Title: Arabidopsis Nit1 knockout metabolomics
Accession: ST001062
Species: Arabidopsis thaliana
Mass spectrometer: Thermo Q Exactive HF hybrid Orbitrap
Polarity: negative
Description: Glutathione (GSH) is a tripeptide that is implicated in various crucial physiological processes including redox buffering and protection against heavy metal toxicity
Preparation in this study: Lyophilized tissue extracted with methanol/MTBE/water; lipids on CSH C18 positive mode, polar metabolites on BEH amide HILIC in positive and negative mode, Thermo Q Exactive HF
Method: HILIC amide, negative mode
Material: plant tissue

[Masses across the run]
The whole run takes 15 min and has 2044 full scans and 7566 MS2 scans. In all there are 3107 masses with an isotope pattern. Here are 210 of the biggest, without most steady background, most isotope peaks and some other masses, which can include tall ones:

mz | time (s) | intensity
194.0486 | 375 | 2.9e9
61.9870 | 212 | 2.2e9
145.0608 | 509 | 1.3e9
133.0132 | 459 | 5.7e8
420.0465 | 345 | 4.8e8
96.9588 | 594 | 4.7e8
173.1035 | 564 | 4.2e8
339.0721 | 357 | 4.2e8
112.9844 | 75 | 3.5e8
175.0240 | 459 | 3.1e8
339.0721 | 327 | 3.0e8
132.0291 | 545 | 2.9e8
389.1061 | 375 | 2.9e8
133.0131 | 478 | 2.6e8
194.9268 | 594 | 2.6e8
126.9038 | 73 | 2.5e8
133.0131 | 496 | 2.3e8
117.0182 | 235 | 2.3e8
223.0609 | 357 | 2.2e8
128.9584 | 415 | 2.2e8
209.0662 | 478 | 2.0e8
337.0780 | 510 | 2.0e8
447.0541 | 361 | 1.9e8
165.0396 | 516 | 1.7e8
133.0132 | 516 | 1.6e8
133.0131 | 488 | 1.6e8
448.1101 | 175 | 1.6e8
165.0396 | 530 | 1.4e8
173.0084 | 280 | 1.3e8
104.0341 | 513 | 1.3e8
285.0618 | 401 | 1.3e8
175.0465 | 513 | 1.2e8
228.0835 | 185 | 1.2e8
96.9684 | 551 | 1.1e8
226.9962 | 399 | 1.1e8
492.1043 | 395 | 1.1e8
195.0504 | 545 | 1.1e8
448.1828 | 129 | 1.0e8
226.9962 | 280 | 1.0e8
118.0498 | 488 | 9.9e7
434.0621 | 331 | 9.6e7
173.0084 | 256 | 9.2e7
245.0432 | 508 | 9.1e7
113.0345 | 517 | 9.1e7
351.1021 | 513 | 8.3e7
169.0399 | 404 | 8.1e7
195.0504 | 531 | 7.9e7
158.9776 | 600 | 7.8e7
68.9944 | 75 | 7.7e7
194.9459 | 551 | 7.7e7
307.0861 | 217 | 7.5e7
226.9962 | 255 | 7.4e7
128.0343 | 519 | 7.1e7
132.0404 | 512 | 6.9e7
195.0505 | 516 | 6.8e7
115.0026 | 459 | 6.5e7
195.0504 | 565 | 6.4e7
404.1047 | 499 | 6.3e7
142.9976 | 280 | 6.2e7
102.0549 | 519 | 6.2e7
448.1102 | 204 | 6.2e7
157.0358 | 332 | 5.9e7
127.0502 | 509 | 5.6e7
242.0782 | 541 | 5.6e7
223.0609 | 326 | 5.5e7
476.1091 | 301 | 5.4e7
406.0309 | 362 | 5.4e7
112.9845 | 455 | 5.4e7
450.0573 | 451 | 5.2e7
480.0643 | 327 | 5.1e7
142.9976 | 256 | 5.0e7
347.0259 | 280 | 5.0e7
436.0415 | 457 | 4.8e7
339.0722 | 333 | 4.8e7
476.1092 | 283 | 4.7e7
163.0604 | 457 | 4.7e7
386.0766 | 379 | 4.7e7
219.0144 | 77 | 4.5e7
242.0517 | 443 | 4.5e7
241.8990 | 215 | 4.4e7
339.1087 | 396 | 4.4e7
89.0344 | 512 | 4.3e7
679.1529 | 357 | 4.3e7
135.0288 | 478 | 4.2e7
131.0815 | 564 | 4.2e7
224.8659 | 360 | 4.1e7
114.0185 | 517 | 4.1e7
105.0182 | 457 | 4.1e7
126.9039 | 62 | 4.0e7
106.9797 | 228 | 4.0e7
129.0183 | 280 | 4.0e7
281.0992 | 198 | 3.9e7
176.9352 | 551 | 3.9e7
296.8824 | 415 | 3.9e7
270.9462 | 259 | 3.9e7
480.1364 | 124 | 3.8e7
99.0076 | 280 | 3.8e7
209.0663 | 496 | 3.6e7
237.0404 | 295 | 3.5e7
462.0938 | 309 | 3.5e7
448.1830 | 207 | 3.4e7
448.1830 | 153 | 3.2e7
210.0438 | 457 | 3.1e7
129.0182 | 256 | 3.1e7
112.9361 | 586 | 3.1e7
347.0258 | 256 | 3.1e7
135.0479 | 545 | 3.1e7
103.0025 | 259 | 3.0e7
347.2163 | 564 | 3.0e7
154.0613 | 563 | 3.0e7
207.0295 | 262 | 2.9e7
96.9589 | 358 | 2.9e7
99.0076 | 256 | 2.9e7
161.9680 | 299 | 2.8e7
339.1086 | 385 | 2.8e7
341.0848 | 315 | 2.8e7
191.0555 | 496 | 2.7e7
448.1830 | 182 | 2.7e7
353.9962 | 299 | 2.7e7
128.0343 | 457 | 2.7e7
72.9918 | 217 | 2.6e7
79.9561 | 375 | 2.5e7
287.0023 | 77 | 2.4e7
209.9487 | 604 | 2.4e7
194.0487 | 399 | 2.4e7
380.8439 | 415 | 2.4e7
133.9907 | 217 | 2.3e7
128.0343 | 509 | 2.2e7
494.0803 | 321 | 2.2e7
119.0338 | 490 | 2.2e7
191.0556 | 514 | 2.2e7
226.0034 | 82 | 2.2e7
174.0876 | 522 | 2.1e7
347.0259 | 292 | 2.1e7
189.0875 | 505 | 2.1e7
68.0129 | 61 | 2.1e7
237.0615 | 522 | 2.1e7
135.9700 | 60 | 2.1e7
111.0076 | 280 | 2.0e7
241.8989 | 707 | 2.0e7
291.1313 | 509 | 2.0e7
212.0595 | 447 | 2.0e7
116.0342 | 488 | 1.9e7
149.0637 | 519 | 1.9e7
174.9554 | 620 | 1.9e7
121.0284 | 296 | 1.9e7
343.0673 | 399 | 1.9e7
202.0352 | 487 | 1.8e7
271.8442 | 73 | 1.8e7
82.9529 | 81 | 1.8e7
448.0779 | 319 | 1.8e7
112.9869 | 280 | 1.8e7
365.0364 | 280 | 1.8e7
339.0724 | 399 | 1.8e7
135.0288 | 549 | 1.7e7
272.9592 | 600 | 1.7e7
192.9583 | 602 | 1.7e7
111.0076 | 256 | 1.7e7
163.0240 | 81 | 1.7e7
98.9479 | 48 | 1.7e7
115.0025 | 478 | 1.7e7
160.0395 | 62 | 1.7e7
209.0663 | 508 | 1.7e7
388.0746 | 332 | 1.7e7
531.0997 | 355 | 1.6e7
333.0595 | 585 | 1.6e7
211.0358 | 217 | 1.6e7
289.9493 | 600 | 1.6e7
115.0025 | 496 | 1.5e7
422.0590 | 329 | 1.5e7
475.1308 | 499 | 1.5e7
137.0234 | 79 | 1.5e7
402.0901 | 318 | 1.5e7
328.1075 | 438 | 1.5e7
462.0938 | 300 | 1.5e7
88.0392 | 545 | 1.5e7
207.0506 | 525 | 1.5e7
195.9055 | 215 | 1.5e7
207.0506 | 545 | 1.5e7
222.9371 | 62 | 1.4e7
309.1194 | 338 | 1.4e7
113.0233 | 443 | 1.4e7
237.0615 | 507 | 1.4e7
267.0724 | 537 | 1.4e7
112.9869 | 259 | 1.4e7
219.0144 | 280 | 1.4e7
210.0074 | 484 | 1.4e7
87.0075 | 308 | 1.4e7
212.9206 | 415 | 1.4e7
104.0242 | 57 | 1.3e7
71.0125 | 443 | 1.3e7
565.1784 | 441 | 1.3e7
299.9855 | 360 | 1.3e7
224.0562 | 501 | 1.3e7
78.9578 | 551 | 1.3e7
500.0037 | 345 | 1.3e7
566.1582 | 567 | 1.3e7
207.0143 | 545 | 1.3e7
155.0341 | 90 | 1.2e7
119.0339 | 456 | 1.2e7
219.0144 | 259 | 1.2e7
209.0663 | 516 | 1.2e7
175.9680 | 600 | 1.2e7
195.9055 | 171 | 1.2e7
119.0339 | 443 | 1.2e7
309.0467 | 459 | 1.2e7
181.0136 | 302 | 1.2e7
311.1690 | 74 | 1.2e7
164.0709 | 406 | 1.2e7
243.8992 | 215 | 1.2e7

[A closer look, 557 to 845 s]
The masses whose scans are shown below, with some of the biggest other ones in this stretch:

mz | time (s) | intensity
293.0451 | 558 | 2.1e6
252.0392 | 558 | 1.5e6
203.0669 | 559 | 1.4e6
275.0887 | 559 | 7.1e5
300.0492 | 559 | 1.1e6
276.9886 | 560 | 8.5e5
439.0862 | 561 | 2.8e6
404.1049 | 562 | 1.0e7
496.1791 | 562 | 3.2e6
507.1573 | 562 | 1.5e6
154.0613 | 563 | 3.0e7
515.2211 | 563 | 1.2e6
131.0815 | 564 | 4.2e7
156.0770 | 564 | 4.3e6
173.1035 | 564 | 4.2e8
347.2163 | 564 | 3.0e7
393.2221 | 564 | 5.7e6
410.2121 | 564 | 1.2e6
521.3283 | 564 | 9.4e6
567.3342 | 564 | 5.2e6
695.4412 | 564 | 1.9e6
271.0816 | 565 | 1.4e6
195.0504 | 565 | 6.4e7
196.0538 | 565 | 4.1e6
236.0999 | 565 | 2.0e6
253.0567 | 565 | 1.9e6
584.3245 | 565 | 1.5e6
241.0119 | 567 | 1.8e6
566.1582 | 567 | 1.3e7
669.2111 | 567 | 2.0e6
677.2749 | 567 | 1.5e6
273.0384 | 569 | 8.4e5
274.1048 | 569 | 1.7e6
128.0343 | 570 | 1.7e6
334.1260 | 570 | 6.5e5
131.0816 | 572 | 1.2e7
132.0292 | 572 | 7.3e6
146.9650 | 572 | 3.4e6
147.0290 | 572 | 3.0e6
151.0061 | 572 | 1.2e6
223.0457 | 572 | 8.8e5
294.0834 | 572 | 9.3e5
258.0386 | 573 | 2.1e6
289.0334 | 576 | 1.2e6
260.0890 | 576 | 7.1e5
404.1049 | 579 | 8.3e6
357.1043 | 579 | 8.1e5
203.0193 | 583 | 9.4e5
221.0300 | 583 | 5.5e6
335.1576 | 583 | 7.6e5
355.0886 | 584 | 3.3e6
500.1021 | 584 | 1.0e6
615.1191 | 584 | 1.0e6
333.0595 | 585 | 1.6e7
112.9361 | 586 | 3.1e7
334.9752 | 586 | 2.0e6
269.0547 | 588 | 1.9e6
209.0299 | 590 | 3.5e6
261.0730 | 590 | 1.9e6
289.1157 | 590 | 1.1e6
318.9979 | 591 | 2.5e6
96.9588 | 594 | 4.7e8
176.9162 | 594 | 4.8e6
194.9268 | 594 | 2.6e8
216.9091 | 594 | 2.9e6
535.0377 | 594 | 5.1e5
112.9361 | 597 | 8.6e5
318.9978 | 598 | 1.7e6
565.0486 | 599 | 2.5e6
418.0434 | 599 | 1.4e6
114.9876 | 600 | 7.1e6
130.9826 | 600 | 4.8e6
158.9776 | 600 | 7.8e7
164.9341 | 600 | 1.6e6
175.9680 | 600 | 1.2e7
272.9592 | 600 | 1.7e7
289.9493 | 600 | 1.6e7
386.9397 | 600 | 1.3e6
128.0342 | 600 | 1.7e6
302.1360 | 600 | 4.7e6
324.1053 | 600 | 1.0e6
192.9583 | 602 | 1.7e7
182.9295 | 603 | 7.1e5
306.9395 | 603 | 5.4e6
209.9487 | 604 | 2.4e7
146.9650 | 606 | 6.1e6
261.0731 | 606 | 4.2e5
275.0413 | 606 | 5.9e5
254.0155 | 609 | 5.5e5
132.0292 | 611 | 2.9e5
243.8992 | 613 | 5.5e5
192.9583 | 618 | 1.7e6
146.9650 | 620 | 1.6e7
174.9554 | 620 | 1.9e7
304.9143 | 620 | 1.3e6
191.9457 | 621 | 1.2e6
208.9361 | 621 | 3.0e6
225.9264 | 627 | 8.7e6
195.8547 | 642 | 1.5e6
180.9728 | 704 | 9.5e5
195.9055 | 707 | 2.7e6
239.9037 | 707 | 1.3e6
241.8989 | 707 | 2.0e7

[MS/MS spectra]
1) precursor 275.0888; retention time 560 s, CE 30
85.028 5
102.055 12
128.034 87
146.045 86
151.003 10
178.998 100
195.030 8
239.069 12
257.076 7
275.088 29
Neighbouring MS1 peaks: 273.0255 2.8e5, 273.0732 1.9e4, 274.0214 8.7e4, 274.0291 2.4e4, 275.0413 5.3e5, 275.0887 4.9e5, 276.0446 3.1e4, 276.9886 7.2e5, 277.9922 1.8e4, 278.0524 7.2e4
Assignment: The ion is C10H15N2O7-. Likely class: Carboxylic acids and derivatives.
Fragment ions:
- m/z 85.028 C4H5O2-
- m/z 102.055 C4H8NO2-
- m/z 128.034 C5H6NO3-
- m/z 146.045 C5H8NO4-
- m/z 195.030 C9H7O5-
- m/z 257.076 C10H13N2O6- loss of H2O
- m/z 275.088 C10H15N2O7- precursor

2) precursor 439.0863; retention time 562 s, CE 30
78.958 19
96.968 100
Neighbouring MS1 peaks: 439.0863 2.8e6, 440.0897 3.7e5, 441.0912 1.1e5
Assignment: Best ion formula, uncertain: C12H24O15P-.
Fragment ions:
- m/z 78.958 O3P-
- m/z 96.968 H2O4P-

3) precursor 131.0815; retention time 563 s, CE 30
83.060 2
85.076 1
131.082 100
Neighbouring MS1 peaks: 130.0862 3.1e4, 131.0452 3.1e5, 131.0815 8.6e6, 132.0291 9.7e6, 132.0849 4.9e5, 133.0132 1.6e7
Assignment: The ion is C5H11N2O2-. Likely class: Carboxylic acids and derivatives. This scan alone may not settle the call.
Fragment ions:
- m/z 83.060 C4H7N2- loss of CH4O2
- m/z 85.076 C4H9N2- loss of CH2O2
- m/z 131.082 C5H11N2O2- precursor

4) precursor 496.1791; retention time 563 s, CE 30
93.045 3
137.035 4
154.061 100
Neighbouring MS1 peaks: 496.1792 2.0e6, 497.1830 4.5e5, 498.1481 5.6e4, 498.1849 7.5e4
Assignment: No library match. Tentative formulas, best first: C18H30N3O13- 0.40.

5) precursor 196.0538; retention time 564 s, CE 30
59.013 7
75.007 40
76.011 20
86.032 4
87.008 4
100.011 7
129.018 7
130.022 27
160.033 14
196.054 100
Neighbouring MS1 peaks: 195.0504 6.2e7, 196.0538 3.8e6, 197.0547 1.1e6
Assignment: Best ion formula, uncertain: C6H11O7-. The selected precursor is its M+1 isotope peak.

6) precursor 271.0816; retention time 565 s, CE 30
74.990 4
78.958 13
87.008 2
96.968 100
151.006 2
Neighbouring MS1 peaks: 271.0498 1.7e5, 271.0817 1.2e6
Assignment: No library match. Tentative formulas, best first: C6H16N4O6P- 0.11.

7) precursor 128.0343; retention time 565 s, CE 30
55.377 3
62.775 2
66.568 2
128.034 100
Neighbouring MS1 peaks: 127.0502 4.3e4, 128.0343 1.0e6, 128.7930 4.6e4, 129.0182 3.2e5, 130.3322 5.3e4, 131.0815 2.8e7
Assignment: Best ion formula, uncertain: C5H6NO3-. This scan alone may not settle the call.

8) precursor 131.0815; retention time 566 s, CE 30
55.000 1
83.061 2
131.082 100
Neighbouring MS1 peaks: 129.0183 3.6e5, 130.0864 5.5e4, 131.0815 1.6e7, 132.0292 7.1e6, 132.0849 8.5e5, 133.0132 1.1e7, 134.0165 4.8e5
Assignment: The ion is C5H11N2O2-. Likely class: Carboxylic acids and derivatives. This scan alone may not settle the call.
Fragment ions:
- m/z 83.061 C4H7N2- loss of CH4O2
- m/z 131.082 C5H11N2O2- precursor

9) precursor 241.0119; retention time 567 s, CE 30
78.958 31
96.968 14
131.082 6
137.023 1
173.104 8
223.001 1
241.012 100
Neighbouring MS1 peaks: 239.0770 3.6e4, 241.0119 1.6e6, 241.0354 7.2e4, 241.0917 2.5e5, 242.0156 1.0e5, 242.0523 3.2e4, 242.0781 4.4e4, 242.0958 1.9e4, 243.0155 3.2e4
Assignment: C6H10O8P-; most likely C6H11O8P as [M-H]-. No structure assigned.
Fragment ions:
- m/z 78.958 O3P-
- m/z 96.968 H2O4P-
- m/z 241.012 C6H10O8P- precursor
Ranked candidates for C6H11O8P [M-H]-:
- Inositol cyclic phosphate, O=P1(O)OC2C(O)C(O)C(O)C(O)C2O1 0.13
- O=C1COP(=O)(O)OCC(O)C(O)C1O 0.04
- none of these 0.83

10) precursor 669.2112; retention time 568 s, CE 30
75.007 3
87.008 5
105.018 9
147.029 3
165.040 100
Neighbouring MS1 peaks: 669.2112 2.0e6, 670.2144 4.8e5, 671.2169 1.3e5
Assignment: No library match. Tentative formulas, best first: C41H33O9- 0.30. By mass alone: 105.018 C3H5O4-.

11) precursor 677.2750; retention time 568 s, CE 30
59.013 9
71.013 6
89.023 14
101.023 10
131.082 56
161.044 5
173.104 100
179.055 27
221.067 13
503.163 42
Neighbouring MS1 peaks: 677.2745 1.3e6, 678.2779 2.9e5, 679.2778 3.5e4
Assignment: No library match. Tentative formulas, best first: C29H45N2O16- 0.11. By mass alone: 101.023 C4H5O3-, 89.023 C3H5O3-, 71.013 C3H3O2-, 59.013 C2H3O2-.

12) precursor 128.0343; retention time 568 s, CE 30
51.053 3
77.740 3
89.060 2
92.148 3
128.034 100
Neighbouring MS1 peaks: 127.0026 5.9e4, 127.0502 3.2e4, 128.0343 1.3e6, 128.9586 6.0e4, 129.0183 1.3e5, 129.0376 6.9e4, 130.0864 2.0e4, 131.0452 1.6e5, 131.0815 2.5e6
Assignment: Best ion formula, uncertain: C5H6NO3-. This scan alone may not settle the call.

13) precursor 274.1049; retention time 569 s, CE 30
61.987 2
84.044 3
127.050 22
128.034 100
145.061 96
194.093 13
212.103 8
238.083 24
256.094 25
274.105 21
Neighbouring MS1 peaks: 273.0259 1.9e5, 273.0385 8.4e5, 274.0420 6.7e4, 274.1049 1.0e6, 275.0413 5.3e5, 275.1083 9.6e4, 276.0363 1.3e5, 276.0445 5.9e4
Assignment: The ion is C10H16N3O6-. Likely class: Carboxylic acids and derivatives.
Fragment ions:
- m/z 127.050 C5H7N2O2-
- m/z 128.034 C5H6NO3-
- m/z 145.061 C5H9N2O3-
- m/z 212.103 C9H14N3O3- loss of CH2O3
- m/z 274.105 C10H16N3O6- precursor

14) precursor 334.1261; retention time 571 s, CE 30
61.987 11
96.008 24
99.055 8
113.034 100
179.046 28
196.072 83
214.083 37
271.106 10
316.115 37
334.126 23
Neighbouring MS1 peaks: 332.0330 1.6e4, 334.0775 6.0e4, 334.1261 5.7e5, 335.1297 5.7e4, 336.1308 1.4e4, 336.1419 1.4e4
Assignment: The ion is C12H20N3O8-.
Fragment ions:
- m/z 96.008 C4H2NO2-
- m/z 99.055 C4H7N2O-
- m/z 113.034 C4H5N2O2-
- m/z 179.046 C8H7N2O3-
- m/z 334.126 C12H20N3O8- precursor

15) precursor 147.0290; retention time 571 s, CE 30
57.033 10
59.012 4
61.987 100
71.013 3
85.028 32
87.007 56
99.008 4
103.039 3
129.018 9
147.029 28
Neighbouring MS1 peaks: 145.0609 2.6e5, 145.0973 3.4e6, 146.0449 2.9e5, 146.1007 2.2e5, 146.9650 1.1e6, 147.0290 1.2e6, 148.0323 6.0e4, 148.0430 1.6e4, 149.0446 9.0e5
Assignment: The ion is C5H7O5-. The spectrum may be mixed.

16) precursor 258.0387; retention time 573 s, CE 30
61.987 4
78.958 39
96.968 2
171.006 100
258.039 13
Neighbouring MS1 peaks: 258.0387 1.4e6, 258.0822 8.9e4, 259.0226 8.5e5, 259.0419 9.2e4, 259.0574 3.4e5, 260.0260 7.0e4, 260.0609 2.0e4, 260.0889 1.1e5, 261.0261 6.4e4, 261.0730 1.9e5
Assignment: [M-H]- of C6H14NO8P; best candidate, uncertain: glycero-3-phosphoserine, NC(COP(=O)(O)OCC(O)CO)C(=O)O. Likely class: Glycerophospholipids.
Fragment ions:
- m/z 78.958 O3P-
- m/z 171.006 C3H8O6P- loss of C3H5NO2
- m/z 258.039 C6H13NO8P- precursor
Ranked candidates for C6H14NO8P [M-H]-:
- glycero-3-phosphoserine, NC(COP(=O)(O)OCC(O)CO)C(=O)O 0.64
- NC(COP(=O)(O)OC(CO)CO)C(=O)O 0.05
- none of these 0.31

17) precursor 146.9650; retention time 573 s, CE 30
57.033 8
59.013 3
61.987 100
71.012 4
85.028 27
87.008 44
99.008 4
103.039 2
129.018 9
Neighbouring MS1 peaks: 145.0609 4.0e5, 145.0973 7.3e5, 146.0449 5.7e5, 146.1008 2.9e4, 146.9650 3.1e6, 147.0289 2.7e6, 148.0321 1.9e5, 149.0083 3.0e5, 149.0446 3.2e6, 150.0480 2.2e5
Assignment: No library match. No confident formula.

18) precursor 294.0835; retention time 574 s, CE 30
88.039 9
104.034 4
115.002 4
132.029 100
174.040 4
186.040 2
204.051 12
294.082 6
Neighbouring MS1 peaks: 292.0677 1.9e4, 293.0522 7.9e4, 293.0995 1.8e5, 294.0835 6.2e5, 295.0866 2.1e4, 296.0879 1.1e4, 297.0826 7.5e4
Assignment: [M-H]- of C10H17NO9; best candidate, uncertain: O=C(O)CC(NCC(=O)C(O)C(O)C(O)CO)C(=O)O. Likely class: Carboxylic acids and derivatives.
Fragment ions:
- m/z 88.039 C3H6NO2-
- m/z 132.029 C4H6NO4-
- m/z 174.040 C6H8NO5-
- m/z 294.082 C10H16NO9- precursor
Ranked candidates for C10H17NO9 [M-H]-:
- O=C(O)CC(NCC(=O)C(O)C(O)C(O)CO)C(=O)O 0.52
- O=C(O)CC(NCC1(O)OC(CO)C(O)C1O)C(=O)O 0.04
- none of these 0.44

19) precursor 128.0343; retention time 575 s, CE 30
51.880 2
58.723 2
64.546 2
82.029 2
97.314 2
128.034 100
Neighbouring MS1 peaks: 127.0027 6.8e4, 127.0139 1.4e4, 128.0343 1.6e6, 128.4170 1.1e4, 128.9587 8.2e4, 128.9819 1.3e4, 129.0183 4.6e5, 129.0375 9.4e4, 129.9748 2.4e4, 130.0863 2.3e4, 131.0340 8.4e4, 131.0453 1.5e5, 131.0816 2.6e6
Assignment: Best ion formula, uncertain: C5H6NO3-. This scan alone may not settle the call.

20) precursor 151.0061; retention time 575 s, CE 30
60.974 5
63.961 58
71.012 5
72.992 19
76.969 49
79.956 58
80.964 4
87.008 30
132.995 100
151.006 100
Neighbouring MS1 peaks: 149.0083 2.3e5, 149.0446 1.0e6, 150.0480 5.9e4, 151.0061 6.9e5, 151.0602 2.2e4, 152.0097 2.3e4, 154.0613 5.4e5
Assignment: Best ion formula, uncertain: C4H7O4S-.
Fragment ions:
- m/z 60.974 CHOS- loss of C3H6O3
- m/z 71.012 C3H3O2- loss of CH4O2S
- m/z 72.992 C2HO3- loss of C2H6OS
- m/z 76.969 CHO2S- loss of C3H6O2
- m/z 80.964 HO3S- loss of C4H6O
- m/z 87.008 C3H3O3- loss of CH4OS
- m/z 132.995 C4H5O3S- loss of H2O
- m/z 151.006 C4H7O4S- precursor

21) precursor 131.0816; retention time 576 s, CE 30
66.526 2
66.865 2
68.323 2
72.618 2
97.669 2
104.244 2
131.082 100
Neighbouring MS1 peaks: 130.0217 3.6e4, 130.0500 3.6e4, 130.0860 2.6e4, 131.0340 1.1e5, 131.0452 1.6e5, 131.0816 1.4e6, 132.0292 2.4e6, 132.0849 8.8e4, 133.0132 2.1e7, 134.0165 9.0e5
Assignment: The ion is C5H11N2O2-. This scan alone may not settle the call.

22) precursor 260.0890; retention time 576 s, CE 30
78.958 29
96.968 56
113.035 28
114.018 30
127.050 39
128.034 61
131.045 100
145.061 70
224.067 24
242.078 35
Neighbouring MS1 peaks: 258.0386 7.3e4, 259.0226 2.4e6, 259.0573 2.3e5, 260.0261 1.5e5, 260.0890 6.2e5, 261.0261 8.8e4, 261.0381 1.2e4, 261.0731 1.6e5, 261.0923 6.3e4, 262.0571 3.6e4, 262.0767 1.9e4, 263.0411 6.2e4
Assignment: C9H14N3O6-; most likely C9H15N3O6 as [M-H]-. No structure assigned. Likely class: Carboxylic acids and derivatives.
Fragment ions:
- m/z 113.035 C4H5N2O2-
- m/z 114.018 C4H4NO3-
- m/z 127.050 C5H7N2O2-
- m/z 128.034 C5H6NO3-
- m/z 131.045 C4H7N2O3-
- m/z 145.061 C5H9N2O3-
- m/z 224.067 C9H10N3O4- loss of 2 H2O
- m/z 242.078 C9H12N3O5- loss of H2O
Ranked candidates for C9H15N3O6 [M-H]-:
- aspartylglutamine, NC(=O)CCC(NC(=O)C(N)CC(=O)O)C(=O)O 0.29
- glu-asn, NC(=O)CC(NC(=O)C(N)CCC(=O)O)C(=O)O 0.13
- none of these 0.58

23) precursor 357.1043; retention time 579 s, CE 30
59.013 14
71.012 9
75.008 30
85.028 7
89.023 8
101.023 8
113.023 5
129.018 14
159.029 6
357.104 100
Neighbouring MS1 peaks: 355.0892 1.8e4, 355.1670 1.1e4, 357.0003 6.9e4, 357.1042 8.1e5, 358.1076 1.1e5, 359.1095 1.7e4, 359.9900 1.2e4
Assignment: Neutral formula C12H22O12 ([M-H]-); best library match Lactobionic acid, SMILES O=C(O)C(O)C(O)C(OC1OC(CO)C(O)C(O)C1O)C(O)CO. Stereochemistry is not determined. Belongs to Fatty Acyls.
Fragment ions:
- m/z 59.013 C2H3O2-
- m/z 71.012 C3H3O2-
- m/z 75.008 C2H3O3-
- m/z 85.028 C4H5O2-
- m/z 89.023 C3H5O3-
- m/z 101.023 C4H5O3-
- m/z 113.023 C5H5O3-
- m/z 129.018 C5H5O4-
- m/z 159.029 C6H7O5-
- m/z 357.104 C12H21O12- precursor

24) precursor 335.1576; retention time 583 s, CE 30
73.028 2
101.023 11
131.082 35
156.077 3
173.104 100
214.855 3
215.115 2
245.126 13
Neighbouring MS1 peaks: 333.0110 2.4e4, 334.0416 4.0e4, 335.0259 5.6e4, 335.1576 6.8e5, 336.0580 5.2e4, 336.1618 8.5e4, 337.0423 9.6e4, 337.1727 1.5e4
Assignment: C12H23N4O7-; most likely C12H24N4O7 as [M-H]-. No structure assigned. Likely class: Carboxylic acids and derivatives.
Fragment ions:
- m/z 101.023 C4H5O3-
- m/z 131.082 C5H11N2O2-
- m/z 173.104 C6H13N4O2-
Ranked candidates for C12H24N4O7 [M-H]-:
- NC(N)=NCCCC(NCC(=O)C(O)C(O)C(O)CO)C(=O)O 0.09
- NC(N)=NCCCC(N)C(=O)OCC(=O)C(O)C(O)C(O)CO 0.09
- N2-Fructopyranosylarginine, N=C(N)NCCCC(NCC1(O)OCC(O)C(O)C1O)C(=O)O 0.03
- none of these 0.79

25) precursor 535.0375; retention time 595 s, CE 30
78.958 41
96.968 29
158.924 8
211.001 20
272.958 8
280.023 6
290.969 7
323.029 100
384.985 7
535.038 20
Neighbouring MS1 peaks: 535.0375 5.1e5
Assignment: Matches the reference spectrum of UDP-xylose. Formula C14H22N2O16P2, ion [M-H]-, structure O=c1ccn(C2OC(COP(=O)(O)OP(=O)(O)OC3OCC(O)C(O)C3O)C(O)C2O)c(=O)[nH]1. No standard was run, so an isomer is possible.
Fragment ions:
- m/z 78.958 O3P-
- m/z 96.968 H2O4P-
- m/z 323.029 C7H17O10P2-
- m/z 535.038 C14H21N2O16P2- precursor

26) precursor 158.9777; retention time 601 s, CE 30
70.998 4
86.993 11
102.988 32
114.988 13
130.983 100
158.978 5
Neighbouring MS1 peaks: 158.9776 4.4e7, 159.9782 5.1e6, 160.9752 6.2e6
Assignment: Likely magnesium adduct ion: MgC3H3O6-.

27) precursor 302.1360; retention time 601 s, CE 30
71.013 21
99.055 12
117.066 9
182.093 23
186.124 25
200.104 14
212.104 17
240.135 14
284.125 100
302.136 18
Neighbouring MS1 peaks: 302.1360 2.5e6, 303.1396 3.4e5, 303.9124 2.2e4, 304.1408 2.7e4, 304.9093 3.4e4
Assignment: Best ion formula, uncertain: C12H20N3O6-.

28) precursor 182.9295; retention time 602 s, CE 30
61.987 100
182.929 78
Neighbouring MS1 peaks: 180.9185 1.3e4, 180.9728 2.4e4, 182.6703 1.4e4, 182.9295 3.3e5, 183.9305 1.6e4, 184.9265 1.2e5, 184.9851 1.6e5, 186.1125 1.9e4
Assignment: Reads as inorganic or metal-containing ion. This scan alone may not settle the call.

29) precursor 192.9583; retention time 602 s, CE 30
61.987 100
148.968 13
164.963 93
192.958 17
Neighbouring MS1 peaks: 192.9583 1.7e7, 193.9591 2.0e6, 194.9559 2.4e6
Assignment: Reads as inorganic or metal-containing ion. This scan alone may not settle the call.

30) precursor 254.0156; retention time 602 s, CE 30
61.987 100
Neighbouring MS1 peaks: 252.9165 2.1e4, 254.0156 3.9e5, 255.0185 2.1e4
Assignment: Reads as inorganic or metal-containing ion.

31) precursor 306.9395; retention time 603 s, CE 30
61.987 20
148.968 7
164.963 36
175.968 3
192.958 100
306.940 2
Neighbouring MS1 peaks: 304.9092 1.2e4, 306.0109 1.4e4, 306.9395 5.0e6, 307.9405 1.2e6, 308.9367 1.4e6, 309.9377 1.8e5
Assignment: Reads as inorganic or metal-containing ion.

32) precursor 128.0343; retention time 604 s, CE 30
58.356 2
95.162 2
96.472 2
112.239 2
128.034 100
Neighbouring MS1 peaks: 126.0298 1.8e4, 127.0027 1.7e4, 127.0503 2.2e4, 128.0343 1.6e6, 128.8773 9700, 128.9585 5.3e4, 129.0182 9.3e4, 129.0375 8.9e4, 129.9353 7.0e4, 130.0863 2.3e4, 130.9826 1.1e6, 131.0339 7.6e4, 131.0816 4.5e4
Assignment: Best ion formula, uncertain: C5H6NO3-. This scan alone may not settle the call.

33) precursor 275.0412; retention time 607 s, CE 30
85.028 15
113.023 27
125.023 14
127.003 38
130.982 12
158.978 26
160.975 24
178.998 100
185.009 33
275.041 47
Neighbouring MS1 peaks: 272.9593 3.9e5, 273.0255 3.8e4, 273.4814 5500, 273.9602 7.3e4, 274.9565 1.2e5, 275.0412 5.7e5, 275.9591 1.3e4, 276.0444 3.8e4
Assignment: Best ion formula, uncertain: C10H11O9-.
Fragment ions:
- m/z 85.028 C4H5O2-
- m/z 113.023 C5H5O3-
- m/z 125.023 C6H5O3-
- m/z 127.003 C5H3O4-
- m/z 185.009 C7H5O6- loss of C3H6O3
- m/z 275.041 C10H11O9- precursor

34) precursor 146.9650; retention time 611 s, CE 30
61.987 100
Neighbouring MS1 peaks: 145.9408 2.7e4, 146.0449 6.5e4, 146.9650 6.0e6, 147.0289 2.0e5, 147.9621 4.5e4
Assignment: Reads as inorganic or metal-containing ion. This scan alone may not settle the call.

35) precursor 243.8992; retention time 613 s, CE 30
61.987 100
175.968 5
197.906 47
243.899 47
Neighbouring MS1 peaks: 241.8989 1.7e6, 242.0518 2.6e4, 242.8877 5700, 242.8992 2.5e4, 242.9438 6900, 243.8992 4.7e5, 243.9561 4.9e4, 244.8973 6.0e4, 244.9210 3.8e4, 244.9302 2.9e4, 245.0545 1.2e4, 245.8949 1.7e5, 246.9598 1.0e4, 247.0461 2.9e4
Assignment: Reads as inorganic or metal-containing ion. This scan alone may not settle the call.

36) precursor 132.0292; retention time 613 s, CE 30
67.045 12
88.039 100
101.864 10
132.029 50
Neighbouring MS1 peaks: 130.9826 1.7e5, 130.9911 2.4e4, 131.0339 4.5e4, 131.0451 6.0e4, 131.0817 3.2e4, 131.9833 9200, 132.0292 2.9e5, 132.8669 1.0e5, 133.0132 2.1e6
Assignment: Likely Aspartic acid, NC(CC(=O)O)C(=O)O (C4H7NO4, [M-H]-). Likely class: Carboxylic acids and derivatives. This scan alone may not settle the call.
Fragment ions:
- m/z 88.039 C3H6NO2- loss of CO2
- m/z 132.029 C4H6NO4- precursor
Ranked candidates for C4H7NO4 [M-H]-:
- Aspartic acid, NC(CC(=O)O)C(=O)O 0.77
- none of these 0.23

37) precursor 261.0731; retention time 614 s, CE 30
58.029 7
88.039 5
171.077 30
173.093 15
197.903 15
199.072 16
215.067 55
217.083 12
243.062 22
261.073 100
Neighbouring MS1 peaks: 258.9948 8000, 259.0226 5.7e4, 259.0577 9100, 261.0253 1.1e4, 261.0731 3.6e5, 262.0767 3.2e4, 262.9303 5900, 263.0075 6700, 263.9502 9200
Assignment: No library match. No confident formula. By mass alone: 88.039 C3H6NO2-, 58.029 C2H4NO-.

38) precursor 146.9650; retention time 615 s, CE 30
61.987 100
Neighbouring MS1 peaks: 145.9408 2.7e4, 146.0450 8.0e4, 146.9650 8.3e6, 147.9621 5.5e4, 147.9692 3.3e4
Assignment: Reads as inorganic or metal-containing ion. This scan alone may not settle the call.

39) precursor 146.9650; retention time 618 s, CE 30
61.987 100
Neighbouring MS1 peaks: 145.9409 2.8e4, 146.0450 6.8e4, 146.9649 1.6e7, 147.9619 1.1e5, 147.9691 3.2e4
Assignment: Reads as inorganic or metal-containing ion. This scan alone may not settle the call.

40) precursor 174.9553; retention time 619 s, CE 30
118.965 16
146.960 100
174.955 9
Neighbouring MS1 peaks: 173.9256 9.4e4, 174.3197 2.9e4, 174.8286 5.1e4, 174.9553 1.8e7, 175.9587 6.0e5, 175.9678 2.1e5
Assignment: Reads as inorganic or metal-containing ion. This scan alone may not settle the call.

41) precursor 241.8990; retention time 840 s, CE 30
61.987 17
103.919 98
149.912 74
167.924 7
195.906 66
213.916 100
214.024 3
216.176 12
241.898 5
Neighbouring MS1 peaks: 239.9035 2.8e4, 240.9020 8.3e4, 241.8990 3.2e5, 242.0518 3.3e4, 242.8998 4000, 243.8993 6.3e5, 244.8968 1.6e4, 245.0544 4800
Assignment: Reads as inorganic or metal-containing ion.

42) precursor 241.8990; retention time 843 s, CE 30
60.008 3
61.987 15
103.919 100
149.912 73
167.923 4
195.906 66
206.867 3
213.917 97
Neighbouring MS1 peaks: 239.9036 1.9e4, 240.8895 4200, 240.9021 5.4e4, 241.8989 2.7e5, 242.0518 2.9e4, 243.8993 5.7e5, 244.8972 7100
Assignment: Reads as inorganic or metal-containing ion.

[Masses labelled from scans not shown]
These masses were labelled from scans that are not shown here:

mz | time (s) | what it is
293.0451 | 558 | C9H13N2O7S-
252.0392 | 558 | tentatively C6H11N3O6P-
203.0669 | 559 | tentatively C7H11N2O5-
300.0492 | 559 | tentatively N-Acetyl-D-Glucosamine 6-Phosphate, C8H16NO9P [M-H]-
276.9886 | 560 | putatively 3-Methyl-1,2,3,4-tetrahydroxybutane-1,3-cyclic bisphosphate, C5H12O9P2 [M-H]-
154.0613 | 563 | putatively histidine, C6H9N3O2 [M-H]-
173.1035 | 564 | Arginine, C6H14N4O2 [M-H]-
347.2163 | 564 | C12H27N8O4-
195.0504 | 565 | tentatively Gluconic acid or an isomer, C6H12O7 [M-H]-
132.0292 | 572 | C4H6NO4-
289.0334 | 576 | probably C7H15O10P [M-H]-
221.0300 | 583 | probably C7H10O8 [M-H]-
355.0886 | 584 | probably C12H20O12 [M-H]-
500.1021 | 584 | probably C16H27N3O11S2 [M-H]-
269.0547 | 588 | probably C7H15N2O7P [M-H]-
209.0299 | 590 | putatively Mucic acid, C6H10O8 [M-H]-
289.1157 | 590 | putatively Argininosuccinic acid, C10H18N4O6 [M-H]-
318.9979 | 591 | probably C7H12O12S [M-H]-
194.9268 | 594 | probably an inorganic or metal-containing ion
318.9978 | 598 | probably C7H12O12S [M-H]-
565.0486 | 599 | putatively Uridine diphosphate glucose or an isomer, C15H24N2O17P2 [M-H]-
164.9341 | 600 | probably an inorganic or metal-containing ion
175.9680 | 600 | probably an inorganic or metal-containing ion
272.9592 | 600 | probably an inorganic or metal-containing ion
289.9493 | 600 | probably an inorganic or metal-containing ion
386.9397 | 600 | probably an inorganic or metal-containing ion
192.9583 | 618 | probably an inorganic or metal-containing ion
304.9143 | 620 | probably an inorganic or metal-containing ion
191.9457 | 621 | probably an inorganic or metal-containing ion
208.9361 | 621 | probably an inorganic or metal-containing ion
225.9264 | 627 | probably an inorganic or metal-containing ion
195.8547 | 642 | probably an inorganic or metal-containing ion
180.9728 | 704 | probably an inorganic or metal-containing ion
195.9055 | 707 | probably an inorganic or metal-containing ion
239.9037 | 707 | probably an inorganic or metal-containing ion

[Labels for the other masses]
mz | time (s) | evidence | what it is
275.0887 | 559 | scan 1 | C10H15N2O7-
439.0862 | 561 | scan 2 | tentatively C12H24O15P-
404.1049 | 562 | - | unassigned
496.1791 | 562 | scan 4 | unassigned
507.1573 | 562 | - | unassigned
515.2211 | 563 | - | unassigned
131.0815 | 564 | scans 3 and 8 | probably C5H11N2O2-
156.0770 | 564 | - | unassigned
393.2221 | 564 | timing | probably [M+HCOO]- of the molecule that gives 347.2163 (C12H28N8O4)
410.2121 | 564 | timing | probably [M+NO3]- of the molecule that gives 347.2163 (C12H28N8O4)
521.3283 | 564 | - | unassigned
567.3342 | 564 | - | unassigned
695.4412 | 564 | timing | probably [2M-H]- of the molecule that gives 347.2163 (C12H28N8O4)
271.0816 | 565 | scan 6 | unassigned
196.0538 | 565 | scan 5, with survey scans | probably an isotope peak of 195.0504
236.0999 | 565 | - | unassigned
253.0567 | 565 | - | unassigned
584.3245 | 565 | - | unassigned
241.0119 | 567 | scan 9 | probably C6H11O8P [M-H]-
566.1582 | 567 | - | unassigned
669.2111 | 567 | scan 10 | unassigned
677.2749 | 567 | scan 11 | unassigned
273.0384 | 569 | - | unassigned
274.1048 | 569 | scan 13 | C10H16N3O6-
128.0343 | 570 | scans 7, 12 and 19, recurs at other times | tentatively C5H6NO3- (perhaps background, or a peak's tail)
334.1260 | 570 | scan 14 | C12H20N3O8-
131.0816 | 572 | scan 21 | probably C5H11N2O2-
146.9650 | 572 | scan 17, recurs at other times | unassigned (perhaps background, or a peak's tail)
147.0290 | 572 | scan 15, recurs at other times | probably C5H7O5- (the spectrum may be mixed) (perhaps background, or a peak's tail)
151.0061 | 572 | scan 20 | tentatively C4H7O4S-
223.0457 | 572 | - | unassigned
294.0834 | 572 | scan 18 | tentatively O=C(O)CC(NCC(=O)C(O)C(O)C(O)CO)C(=O)O, C10H17NO9 [M-H]-
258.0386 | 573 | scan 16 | tentatively glycero-3-phosphoserine, C6H14NO8P [M-H]-
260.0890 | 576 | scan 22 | probably C9H15N3O6 [M-H]-
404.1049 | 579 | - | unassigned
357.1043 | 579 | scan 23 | putatively Lactobionic acid or an isomer, C12H22O12 [M-H]-
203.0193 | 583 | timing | probably [M-H-H2O]- of the molecule that gives 221.0300 (C7H10O8)
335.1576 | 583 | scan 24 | probably C12H24N4O7 [M-H]-
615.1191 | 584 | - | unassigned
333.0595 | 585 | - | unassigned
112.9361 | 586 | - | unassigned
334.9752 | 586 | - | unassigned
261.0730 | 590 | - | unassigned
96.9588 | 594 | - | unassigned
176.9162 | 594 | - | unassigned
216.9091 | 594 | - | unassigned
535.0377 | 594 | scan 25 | putatively UDP-xylose or an isomer, C14H22N2O16P2 [M-H]-
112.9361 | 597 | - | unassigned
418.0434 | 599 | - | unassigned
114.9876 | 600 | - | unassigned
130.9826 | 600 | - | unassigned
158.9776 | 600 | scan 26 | probably a magnesium adduct ion
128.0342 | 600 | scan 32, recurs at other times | tentatively C5H6NO3- (perhaps background, or a peak's tail)
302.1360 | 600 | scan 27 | tentatively C12H20N3O6-
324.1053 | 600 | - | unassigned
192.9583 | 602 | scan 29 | probably an inorganic or metal-containing ion
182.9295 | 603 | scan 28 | probably an inorganic or metal-containing ion
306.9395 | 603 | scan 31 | probably an inorganic or metal-containing ion
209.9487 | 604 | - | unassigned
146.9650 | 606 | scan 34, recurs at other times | probably an inorganic or metal-containing ion (perhaps background, or a peak's tail)
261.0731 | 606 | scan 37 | unassigned
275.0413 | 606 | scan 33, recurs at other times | tentatively C10H11O9- (perhaps background, or a peak's tail)
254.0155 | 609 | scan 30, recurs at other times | probably an inorganic or metal-containing ion (perhaps background, or a peak's tail)
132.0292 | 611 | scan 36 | likely Aspartic acid, C4H7NO4 [M-H]-
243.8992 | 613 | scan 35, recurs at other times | probably an inorganic or metal-containing ion (perhaps background, or a peak's tail)
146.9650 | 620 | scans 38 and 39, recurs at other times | probably an inorganic or metal-containing ion (perhaps background, or a peak's tail)
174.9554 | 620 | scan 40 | probably an inorganic or metal-containing ion
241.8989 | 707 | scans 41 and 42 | probably an inorganic or metal-containing ion

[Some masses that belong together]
- At 564 s, 4 masses probably come from one molecule, C12H28N8O4: 347.2163 [M-H]-, 393.2221 [M+HCOO]-, 410.2121 [M+NO3]- and 695.4412 [2M-H]-.
- At 583 s, 2 masses probably come from one molecule, C7H10O8: 221.0300 [M-H]- and 203.0193 [M-H-H2O]-.